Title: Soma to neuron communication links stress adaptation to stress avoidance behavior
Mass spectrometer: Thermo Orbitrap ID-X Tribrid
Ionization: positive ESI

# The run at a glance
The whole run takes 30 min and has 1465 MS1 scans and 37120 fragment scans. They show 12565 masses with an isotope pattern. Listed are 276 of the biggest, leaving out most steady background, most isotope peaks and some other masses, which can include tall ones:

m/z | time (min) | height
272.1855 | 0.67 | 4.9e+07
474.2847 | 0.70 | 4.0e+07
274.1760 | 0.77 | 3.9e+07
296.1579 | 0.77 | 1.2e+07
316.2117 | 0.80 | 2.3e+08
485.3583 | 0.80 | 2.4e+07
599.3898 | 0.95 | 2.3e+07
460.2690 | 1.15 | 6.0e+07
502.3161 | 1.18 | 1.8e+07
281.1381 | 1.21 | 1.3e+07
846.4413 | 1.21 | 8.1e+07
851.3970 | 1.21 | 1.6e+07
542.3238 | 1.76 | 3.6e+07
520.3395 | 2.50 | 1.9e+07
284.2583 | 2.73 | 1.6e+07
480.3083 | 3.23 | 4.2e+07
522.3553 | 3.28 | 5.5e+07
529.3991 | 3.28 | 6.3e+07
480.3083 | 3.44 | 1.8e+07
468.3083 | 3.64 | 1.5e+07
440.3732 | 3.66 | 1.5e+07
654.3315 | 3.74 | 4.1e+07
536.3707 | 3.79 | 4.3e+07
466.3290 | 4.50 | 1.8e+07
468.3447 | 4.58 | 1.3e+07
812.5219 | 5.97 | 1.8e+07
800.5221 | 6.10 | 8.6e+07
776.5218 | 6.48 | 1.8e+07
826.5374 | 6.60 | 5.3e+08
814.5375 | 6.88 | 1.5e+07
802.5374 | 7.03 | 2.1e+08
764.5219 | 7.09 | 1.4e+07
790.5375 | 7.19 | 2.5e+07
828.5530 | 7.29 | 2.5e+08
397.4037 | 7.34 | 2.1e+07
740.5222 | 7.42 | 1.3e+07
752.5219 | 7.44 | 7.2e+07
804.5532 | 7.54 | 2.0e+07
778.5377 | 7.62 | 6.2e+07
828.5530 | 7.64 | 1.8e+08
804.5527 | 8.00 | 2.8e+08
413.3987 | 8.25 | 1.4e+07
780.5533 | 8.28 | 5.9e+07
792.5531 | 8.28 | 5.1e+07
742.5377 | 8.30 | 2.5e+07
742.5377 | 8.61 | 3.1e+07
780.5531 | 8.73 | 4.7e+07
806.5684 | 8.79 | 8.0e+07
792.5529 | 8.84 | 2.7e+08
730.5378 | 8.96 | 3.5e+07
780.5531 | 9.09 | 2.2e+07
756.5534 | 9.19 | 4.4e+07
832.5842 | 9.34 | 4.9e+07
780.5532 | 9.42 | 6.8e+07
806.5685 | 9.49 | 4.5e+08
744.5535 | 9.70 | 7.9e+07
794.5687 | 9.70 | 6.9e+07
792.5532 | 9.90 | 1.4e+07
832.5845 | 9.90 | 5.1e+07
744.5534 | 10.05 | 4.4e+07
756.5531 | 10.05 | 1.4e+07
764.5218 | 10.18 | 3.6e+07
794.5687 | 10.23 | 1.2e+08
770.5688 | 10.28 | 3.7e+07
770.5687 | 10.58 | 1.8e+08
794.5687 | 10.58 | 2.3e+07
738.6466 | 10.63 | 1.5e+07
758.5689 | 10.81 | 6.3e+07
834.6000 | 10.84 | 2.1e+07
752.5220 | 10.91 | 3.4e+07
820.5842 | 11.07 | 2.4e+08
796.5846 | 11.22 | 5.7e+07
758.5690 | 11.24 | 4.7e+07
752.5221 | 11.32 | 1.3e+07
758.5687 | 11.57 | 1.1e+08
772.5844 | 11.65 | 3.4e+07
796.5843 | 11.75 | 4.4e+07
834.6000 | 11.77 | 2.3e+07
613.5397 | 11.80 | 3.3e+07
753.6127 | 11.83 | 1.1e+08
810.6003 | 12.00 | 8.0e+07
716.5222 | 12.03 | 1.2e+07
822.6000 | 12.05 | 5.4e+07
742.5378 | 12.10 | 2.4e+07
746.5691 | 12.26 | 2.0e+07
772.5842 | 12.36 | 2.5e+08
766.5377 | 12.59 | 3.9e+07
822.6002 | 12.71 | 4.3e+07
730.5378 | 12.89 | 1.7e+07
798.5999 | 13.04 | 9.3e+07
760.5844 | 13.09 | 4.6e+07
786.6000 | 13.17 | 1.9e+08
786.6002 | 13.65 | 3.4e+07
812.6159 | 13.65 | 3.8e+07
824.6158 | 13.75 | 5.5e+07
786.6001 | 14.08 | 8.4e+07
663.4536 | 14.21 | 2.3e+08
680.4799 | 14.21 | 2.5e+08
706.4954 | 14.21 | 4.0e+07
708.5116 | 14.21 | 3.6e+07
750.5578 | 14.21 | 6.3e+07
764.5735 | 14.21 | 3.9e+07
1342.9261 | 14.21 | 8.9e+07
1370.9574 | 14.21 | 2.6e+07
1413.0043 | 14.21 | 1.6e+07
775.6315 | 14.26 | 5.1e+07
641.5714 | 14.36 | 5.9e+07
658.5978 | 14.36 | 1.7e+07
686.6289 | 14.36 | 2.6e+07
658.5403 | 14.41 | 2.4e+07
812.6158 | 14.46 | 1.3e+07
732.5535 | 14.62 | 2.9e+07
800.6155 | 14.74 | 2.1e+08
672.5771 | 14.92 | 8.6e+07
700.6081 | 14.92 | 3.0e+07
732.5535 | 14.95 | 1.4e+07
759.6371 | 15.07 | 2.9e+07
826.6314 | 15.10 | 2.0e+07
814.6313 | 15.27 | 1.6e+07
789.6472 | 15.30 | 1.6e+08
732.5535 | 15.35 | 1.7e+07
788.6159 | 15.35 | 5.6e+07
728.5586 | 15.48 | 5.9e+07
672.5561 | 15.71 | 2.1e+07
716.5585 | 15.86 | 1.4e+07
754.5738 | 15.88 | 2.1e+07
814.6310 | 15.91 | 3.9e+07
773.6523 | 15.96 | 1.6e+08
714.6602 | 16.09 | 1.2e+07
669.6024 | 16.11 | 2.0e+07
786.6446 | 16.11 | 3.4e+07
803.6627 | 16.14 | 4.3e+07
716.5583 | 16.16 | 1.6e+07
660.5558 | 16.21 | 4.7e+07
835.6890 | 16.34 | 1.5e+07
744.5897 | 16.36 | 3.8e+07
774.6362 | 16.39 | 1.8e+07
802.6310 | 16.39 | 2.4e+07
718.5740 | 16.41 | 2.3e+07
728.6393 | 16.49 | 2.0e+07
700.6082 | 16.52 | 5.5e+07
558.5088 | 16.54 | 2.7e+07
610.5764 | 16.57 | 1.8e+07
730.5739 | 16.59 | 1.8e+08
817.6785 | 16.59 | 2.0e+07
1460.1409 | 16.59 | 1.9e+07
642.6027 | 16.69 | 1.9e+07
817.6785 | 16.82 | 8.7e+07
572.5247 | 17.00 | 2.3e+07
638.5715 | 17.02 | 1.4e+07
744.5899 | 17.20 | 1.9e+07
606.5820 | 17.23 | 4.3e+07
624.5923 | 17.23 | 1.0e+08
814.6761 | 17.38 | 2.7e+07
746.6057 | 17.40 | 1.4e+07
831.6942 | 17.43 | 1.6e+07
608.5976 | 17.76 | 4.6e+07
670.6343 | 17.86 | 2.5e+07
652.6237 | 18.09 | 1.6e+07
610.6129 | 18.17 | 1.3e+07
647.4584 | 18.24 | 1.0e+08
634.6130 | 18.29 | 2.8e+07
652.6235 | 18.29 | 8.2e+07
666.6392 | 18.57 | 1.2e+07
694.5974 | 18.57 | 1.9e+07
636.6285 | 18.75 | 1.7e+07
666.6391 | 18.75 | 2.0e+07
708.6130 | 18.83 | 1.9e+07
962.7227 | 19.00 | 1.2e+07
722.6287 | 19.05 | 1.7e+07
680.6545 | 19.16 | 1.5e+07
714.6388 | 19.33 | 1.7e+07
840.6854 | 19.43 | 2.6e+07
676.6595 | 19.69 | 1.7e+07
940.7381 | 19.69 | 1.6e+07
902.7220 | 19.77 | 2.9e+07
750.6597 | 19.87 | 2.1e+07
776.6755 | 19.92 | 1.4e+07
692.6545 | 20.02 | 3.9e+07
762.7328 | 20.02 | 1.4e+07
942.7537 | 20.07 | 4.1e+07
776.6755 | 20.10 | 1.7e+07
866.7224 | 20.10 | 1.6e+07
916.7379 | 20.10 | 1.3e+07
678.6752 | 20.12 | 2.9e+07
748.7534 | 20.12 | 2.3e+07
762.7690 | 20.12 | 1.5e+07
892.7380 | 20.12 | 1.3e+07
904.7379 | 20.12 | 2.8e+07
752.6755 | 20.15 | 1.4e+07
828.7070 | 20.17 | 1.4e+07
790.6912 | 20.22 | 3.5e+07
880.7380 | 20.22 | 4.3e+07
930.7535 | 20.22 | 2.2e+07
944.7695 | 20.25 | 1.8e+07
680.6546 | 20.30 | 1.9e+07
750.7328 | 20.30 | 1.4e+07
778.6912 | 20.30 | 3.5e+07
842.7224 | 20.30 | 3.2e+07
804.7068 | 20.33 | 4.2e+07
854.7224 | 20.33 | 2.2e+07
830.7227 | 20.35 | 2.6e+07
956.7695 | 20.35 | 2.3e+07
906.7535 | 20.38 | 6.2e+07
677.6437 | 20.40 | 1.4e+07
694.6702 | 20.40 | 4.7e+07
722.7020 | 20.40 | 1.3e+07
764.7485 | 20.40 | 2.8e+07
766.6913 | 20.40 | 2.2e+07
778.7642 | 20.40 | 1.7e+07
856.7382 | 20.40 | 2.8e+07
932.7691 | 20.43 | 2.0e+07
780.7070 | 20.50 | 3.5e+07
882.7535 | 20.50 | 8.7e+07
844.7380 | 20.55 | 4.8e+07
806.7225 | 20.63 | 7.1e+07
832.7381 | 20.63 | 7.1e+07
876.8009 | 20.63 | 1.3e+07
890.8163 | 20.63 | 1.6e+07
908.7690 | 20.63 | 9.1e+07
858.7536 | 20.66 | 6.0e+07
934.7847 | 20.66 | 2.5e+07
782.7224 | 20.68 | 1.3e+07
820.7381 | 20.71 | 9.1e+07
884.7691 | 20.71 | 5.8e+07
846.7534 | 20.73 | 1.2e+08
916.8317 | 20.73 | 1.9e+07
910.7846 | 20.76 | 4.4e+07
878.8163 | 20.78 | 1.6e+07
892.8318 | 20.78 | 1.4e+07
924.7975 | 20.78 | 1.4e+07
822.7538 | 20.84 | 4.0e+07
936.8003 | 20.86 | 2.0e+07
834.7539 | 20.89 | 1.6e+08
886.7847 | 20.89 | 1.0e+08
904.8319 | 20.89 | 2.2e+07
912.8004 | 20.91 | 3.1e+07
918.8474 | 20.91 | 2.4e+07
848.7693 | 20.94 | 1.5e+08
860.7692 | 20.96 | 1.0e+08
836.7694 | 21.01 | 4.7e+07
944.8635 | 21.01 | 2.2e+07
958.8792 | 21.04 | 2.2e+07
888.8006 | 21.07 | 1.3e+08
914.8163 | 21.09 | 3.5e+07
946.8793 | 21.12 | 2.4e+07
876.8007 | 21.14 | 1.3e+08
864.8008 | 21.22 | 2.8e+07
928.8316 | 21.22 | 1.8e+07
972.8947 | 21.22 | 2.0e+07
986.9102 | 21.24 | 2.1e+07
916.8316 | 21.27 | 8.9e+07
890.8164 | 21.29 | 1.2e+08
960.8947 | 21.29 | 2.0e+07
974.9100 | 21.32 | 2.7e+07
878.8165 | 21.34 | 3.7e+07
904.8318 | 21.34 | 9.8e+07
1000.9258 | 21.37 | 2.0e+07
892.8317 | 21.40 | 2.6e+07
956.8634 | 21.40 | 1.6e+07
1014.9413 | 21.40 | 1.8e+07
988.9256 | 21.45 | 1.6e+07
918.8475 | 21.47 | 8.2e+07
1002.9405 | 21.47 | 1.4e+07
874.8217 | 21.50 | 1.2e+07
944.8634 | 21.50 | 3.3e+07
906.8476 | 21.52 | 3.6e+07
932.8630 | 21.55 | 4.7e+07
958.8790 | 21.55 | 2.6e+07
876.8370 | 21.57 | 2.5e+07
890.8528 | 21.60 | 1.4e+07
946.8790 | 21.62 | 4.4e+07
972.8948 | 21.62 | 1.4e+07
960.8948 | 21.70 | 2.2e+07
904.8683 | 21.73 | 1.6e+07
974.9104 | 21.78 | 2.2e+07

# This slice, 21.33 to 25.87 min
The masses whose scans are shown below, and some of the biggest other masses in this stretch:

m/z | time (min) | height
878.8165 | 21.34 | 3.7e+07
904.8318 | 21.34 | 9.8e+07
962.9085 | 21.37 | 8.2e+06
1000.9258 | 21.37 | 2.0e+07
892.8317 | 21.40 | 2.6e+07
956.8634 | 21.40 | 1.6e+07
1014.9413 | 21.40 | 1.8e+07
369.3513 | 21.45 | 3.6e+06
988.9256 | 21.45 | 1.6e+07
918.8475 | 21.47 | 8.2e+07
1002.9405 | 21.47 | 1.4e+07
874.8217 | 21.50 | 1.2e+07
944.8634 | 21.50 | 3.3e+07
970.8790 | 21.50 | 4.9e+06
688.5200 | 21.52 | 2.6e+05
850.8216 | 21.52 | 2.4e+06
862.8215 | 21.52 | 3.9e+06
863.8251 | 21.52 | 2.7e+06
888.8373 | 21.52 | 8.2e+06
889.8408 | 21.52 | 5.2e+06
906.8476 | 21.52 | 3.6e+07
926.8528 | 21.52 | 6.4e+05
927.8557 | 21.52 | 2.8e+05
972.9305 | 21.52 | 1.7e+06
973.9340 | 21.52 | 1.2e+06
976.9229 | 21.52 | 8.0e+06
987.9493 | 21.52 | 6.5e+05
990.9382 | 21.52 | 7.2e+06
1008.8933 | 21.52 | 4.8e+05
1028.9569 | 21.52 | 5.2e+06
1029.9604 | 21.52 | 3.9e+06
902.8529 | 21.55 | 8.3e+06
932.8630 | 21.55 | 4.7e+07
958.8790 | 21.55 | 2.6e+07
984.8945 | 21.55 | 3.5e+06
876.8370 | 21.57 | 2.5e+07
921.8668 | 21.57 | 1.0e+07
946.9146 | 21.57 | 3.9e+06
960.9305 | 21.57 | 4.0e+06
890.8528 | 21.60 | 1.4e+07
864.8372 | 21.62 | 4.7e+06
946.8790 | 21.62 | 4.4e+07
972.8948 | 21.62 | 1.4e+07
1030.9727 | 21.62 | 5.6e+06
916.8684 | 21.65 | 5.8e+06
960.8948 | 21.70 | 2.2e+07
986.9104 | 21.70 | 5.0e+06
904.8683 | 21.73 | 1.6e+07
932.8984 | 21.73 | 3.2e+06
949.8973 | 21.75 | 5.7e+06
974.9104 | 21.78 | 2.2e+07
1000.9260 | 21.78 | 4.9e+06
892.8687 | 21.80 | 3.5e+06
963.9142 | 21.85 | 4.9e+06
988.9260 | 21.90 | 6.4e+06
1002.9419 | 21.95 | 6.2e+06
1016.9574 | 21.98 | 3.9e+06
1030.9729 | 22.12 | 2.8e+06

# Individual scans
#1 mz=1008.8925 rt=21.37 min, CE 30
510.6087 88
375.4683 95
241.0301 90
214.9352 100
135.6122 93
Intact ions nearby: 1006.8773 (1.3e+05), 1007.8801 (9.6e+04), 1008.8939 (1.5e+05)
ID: Ion formula probably C65H118NO6+. This scan alone may not settle the call. Some main peaks are unassigned, so the spectrum may be mixed.

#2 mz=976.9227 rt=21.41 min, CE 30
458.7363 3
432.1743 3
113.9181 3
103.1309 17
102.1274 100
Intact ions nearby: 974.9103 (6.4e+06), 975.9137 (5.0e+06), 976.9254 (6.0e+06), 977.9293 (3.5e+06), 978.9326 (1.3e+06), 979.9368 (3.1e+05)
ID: Ion formula probably C62H122NO6+. This scan alone may not settle the call. Estimated probability 0.89.

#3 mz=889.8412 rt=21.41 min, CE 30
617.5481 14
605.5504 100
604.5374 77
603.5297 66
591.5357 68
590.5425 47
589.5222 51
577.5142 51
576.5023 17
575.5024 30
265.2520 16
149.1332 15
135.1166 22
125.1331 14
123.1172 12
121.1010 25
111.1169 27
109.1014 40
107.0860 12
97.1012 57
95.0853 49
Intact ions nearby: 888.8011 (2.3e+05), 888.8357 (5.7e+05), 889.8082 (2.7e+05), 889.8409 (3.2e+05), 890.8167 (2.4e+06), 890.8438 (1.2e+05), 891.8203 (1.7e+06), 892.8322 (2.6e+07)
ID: Ion formula probably C57H110NO5+.

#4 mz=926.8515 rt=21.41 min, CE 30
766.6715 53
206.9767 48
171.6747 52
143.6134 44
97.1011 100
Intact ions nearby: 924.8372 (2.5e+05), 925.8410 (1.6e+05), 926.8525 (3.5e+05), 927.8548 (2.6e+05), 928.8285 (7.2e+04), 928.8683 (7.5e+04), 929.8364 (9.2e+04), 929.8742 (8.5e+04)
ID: Ion formula probably C60H112NO5+. This scan alone may not settle the call. Some main peaks are unassigned, so the spectrum may be mixed.

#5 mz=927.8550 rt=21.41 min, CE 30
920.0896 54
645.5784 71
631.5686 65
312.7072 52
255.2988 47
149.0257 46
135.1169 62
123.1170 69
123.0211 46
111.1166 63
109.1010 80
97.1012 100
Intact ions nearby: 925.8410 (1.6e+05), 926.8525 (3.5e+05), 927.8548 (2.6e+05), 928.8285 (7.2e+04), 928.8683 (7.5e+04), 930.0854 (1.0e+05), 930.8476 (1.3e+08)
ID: Ion formula probably C60H112NO5+. The selected precursor is its M+1 isotope peak. Estimated probability 0.68.

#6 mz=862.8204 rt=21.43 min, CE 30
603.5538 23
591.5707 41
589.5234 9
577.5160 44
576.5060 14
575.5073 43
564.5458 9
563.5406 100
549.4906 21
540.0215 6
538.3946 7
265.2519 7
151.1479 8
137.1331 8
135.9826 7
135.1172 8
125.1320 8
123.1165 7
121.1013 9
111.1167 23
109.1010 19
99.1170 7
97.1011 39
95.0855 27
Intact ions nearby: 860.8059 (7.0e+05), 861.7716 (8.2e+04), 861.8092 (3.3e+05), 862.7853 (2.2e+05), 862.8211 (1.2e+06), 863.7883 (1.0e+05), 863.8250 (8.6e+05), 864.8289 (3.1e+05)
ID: The ion is C55H108NO5+.

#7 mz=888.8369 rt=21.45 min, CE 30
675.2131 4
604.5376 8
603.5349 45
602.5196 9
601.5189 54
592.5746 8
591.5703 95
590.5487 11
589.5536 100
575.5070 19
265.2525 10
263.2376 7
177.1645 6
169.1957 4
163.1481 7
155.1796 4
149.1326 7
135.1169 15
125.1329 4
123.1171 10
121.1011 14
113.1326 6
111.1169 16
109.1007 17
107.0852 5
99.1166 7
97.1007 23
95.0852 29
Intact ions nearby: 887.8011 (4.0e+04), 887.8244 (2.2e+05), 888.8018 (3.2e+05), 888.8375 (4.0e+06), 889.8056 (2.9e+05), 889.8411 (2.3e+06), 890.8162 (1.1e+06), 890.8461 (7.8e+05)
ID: Ion formula probably C57H110NO5+.
Peaks:
  95.0852 = C7H11+
  97.1007 = C7H13+
  99.1166 = C7H15+
  107.0852 = C8H11+
  109.1007 = C8H13+
  111.1169 = C8H15+
  113.1326 = C8H17+
  121.1011 = C9H13+
  123.1171 = C9H15+
  135.1169 = C10H15+
  149.1326 = C11H17+
  155.1796 = C11H23+
  163.1481 = C12H19+
  265.2525 = C18H33O+
  589.5536 = C39H73O3+
  590.5487 = C38H72NO3+
  591.5703 = C39H75O3+
  603.5349 = C39H71O4+

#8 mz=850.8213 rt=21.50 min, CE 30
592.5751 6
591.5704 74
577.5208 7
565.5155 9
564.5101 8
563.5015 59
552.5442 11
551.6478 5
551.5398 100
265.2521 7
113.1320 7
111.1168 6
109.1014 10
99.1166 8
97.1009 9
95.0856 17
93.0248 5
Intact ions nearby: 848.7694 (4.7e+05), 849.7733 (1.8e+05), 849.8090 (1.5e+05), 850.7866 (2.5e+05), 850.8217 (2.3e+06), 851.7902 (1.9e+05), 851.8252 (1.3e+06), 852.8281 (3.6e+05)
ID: Ion formula probably C54H108NO5+.
Peaks:
  95.0856 = C7H11+
  97.1009 = C7H13+
  99.1166 = C7H15+
  109.1014 = C8H13+
  111.1168 = C8H15+
  113.1320 = C8H17+
  265.2521 = C18H33O+
  551.5398 = C36H71O3+
  591.5704 = C39H75O3+

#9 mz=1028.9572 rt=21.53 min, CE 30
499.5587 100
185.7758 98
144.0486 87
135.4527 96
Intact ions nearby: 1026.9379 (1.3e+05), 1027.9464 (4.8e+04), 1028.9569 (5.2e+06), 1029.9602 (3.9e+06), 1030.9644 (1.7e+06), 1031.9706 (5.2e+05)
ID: Ion formula probably C66H126NO6+. Some main peaks are unassigned, so the spectrum may be mixed.

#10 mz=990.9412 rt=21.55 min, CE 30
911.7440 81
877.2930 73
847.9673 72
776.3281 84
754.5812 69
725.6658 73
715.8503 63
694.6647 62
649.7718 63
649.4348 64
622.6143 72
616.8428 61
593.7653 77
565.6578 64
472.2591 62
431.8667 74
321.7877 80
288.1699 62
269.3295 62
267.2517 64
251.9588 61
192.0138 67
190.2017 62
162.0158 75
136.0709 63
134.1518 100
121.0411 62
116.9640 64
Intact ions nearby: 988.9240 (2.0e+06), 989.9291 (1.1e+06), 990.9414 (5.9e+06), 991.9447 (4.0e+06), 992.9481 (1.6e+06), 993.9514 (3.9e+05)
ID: Ion formula probably C63H124NO6+. This scan alone may not settle the call. Some main peaks are unassigned, so the spectrum may be mixed.

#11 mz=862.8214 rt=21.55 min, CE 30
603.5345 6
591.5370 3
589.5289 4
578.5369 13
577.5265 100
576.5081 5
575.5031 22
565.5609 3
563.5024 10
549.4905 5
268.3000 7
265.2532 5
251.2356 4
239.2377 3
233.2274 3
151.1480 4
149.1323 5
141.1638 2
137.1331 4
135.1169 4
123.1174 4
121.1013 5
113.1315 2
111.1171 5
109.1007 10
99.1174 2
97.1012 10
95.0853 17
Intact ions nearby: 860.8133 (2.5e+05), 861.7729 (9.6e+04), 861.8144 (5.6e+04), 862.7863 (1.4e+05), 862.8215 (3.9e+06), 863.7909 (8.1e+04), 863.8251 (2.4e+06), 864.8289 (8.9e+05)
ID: Ion formula probably C55H108NO5+. Some main peaks are unassigned, so the spectrum may be mixed.

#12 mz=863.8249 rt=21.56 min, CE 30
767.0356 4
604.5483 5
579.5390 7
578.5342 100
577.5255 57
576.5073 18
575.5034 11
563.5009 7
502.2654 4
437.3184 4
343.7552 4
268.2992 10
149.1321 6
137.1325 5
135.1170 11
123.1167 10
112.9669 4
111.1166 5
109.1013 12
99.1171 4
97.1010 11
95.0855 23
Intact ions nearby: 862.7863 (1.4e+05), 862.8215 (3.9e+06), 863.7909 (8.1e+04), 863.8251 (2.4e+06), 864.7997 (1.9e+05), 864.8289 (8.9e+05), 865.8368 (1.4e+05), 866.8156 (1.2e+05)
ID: Ion formula probably C55H108NO5+. The selected precursor is its M+1 isotope peak.

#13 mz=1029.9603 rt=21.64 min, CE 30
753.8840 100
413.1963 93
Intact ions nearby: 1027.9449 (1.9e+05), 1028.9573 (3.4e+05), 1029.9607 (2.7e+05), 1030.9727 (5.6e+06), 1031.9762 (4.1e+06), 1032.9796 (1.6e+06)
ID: Ion formula probably C66H126NO6+. The selected precursor is its M+1 isotope peak.

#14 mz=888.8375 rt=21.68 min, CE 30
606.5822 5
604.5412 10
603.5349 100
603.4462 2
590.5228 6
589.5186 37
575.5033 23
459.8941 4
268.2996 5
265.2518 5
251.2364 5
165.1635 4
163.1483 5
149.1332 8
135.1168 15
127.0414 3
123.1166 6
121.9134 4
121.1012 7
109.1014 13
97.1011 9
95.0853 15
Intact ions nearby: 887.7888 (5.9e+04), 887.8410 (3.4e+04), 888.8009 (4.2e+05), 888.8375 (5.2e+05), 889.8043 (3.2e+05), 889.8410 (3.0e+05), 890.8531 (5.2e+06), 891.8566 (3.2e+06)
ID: Ion formula probably C57H110NO5+.
Peaks:
  95.0853 = C7H11+
  97.1011 = C7H13+
  109.1014 = C8H13+
  121.1012 = C9H13+
  123.1166 = C9H15+
  135.1168 = C10H15+
  163.1483 = C12H19+
  165.1635 = C12H21+
  251.2364 = C17H31O+
  265.2518 = C18H33O+
  268.2996 = C18H38N+
  575.5033 = C37H67O4+
  589.5186 = C38H69O4+
  603.5349 = C39H71O4+
  606.5822 = C39H76NO3+

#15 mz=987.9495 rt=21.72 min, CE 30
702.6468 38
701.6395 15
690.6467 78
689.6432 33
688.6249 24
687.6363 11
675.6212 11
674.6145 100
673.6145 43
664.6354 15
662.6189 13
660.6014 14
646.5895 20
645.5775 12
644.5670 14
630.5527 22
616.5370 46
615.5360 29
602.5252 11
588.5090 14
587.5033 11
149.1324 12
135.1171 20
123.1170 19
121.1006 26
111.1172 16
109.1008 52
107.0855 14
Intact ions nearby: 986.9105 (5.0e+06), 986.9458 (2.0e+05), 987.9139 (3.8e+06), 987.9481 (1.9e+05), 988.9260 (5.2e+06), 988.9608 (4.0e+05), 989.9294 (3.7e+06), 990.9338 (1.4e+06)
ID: By mass alone: 149.1324 C11H17+, 123.1170 C9H15+, 121.1006 C9H13+, 109.1008 C8H13+, 107.0855 C8H11+. The spectrum may be mixed.

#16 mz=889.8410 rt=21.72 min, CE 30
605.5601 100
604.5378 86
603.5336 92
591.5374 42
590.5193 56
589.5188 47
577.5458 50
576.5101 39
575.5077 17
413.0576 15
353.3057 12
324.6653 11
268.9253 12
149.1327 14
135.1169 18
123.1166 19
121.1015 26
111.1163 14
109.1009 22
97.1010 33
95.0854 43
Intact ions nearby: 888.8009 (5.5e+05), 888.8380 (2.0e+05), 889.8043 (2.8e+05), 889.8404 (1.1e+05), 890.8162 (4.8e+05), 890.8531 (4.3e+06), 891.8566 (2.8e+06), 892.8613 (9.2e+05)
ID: By mass alone: 135.1169 C10H15+, 123.1166 C9H15+, 111.1163 C8H15+, 109.1009 C8H13+, 97.1010 C7H13+, 95.0854 C7H11+. The spectrum may be mixed.

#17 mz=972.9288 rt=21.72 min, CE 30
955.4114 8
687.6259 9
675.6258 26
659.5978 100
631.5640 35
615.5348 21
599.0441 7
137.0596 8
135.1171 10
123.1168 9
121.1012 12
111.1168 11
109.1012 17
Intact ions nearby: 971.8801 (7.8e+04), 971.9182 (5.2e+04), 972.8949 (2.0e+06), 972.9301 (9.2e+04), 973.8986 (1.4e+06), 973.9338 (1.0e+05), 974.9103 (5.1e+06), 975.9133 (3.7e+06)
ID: By mass alone: 137.0596 C8H9O2+, 123.1168 C9H15+, 121.1012 C9H13+, 111.1168 C8H15+, 109.1012 C8H13+. The spectrum may be mixed.

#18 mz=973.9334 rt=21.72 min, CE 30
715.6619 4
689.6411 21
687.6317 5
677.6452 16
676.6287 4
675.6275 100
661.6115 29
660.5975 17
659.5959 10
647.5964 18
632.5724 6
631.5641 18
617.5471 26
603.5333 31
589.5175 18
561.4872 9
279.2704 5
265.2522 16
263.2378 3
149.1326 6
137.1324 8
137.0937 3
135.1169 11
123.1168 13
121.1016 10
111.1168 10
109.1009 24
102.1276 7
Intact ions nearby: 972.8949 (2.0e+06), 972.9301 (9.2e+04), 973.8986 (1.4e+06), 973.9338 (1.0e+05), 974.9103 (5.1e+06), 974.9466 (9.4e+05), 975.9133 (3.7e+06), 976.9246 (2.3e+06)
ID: By mass alone: 149.1326 C11H17+, 137.1324 C10H17+, 135.1169 C10H15+, 123.1168 C9H15+, 111.1168 C8H15+, 109.1009 C8H13+, 102.1276 C6H16N+. The spectrum may be mixed.

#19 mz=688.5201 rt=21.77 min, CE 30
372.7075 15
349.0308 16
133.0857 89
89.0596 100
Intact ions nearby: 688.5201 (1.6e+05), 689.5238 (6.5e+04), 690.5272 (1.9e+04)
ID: [M+NH4]+ of C34H70O12; a weak lead is CCCCCCCCCCCCOCCOCCOCCOCCOCCOCCOCCOCCOCCOCCOCCO or something close to it. Estimated probability 0.51.
Peaks:
  89.0596 = C4H9O2+
  133.0857 = C6H13O3+
Structure candidates for C34H70O12 [M+NH4]+, most likely first:
  28% CCCCCCCCCCCCOCCOCCOCCOCCOCCOCCOCCOCCOCCOCCOCCO
  4% CCCCCCCOCCOCCOCCOCCOCCOCCOCCOCCOCCOCCOCCOCCCCC
  4% CCCCCCOCCOCCOCCOCCOCCOCCOCCOCCOCCOCCOCCOCCCCCC
  64% none of these

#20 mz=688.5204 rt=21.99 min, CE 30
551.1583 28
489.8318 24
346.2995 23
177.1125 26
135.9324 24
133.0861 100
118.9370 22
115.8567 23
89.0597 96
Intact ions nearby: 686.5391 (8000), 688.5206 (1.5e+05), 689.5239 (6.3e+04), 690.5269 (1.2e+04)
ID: Likely formula C34H70O12 ([M+NH4]+, ion C34H74NO12+). This scan alone may not settle the call. Estimated probability 0.74.
Peaks:
  89.0597 = C4H9O2+
  133.0861 = C6H13O3+
  177.1125 = C8H17O4+
Structure candidates for C34H70O12 [M+NH4]+, most likely first:
  28% CCCCCCCCCCCCOCCOCCOCCOCCOCCOCCOCCOCCOCCOCCOCCO
  6% CCCCCCOCCOCCOCCOCCOCCOCCOCCOCCOCCOCCOCCOCCCCCC
  6% CCCCCCCOCCOCCOCCOCCOCCOCCOCCOCCOCCOCCOCCOCCCCC
  3% CCCCCCCCCOCCOCCOCCOCCOCCOCCOCCOCCOCCOCCOCCOCCC
  57% none of these

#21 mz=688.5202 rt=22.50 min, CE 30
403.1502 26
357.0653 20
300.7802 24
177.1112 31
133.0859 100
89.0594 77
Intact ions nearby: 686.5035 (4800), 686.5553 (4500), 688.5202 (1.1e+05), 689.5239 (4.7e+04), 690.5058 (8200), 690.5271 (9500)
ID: [M+NH4]+ of C34H70O12; a weak lead is CCCCCCCCCCCCOCCOCCOCCOCCOCCOCCOCCOCCOCCOCCOCCO or something close to it. Estimated probability 0.66. Likely class: Organooxygen compounds.
Peaks:
  89.0594 = C4H9O2+
  133.0859 = C6H13O3+
  177.1112 = C8H17O4+

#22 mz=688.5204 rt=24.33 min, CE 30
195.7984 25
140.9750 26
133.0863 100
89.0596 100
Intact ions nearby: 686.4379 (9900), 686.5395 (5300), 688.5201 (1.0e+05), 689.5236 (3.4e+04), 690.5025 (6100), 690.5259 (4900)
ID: [M+NH4]+ of C34H70O12; a weak lead is CCCCCCCCCCCCOCCOCCOCCOCCOCCOCCOCCOCCOCCOCCOCCO or something close to it. Estimated probability 0.51.
Peaks:
  89.0596 = C4H9O2+
  133.0863 = C6H13O3+
Structure candidates for C34H70O12 [M+NH4]+, most likely first:
  28% CCCCCCCCCCCCOCCOCCOCCOCCOCCOCCOCCOCCOCCOCCOCCO
  3% CCCCCCCOCCOCCOCCOCCOCCOCCOCCOCCOCCOCCOCCOCCCCC
  3% CCCCCCOCCOCCOCCOCCOCCOCCOCCOCCOCCOCCOCCOCCCCCC
  66% none of these

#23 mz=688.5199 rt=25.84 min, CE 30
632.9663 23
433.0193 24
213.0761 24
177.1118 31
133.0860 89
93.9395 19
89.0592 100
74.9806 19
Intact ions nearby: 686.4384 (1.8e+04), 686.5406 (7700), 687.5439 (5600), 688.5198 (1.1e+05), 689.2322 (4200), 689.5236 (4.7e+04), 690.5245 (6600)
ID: [M+NH4]+ of C34H70O12; a weak lead is CCCCCCCCCCCCOCCOCCOCCOCCOCCOCCOCCOCCOCCOCCOCCO or something close to it. Estimated probability 0.65. Likely class: Organooxygen compounds.
Peaks:
  89.0592 = C4H9O2+
  133.0860 = C6H13O3+
  177.1118 = C8H17O4+
  213.0761 = C10H13O5+

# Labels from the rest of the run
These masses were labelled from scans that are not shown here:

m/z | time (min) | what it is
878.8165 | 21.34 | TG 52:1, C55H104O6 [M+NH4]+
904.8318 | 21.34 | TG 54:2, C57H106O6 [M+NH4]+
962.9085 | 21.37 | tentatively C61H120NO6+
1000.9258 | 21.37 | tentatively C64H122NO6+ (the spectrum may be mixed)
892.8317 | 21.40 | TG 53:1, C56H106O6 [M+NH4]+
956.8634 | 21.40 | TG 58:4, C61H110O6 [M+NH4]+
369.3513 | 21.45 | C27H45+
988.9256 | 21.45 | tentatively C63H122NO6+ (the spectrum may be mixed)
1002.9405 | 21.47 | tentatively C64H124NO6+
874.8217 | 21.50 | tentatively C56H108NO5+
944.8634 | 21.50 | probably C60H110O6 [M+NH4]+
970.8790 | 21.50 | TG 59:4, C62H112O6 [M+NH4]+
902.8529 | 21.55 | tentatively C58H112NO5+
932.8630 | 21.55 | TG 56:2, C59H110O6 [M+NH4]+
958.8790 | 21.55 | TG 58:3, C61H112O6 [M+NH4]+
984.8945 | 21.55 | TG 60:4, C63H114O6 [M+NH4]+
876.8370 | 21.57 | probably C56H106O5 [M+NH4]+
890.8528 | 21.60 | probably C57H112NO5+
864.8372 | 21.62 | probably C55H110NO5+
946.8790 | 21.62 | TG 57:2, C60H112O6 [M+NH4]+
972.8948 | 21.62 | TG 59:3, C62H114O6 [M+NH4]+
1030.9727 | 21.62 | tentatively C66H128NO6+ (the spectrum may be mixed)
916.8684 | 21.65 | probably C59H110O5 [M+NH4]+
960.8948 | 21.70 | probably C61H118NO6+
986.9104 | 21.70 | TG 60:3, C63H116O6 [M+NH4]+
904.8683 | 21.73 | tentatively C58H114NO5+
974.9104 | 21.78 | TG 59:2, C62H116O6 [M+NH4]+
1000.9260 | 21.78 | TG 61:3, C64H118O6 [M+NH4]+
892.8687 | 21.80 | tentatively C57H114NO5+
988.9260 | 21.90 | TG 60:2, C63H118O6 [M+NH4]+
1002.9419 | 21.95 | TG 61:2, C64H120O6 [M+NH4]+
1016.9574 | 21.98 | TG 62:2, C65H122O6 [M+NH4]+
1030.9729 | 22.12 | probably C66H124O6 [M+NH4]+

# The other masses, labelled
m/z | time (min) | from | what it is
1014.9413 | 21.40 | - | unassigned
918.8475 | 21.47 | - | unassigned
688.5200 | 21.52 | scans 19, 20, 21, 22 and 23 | tentatively CCCCCCCCCCCCOCCOCCOCCOCCOCCOCCOCCOCCOCCOCCOCCO or an isomer, C34H70O12 [M+NH4]+, usually a lab contaminant
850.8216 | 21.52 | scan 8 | tentatively C54H108NO5+
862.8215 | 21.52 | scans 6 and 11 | probably C55H108NO5+
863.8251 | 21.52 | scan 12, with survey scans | probably an isotope peak of 862.8215
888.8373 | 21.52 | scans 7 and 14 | tentatively C57H110NO5+
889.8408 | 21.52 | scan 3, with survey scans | probably an isotope peak of 888.8373
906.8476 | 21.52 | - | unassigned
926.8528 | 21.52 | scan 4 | tentatively C60H112NO5+ (the spectrum may be mixed)
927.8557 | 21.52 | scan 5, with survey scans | probably an isotope peak of 926.8528
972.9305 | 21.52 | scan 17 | unassigned
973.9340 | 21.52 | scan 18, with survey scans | probably an isotope peak of 972.9305
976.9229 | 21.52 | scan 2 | tentatively C62H122NO6+
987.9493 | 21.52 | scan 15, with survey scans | probably an isotope peak of 986.9462
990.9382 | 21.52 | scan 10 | tentatively C63H124NO6+ (the spectrum may be mixed)
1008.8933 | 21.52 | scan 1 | tentatively C65H118NO6+ (the spectrum may be mixed)
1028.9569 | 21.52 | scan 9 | tentatively C66H126NO6+ (the spectrum may be mixed)
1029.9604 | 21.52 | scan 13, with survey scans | probably an isotope peak of 1028.9569
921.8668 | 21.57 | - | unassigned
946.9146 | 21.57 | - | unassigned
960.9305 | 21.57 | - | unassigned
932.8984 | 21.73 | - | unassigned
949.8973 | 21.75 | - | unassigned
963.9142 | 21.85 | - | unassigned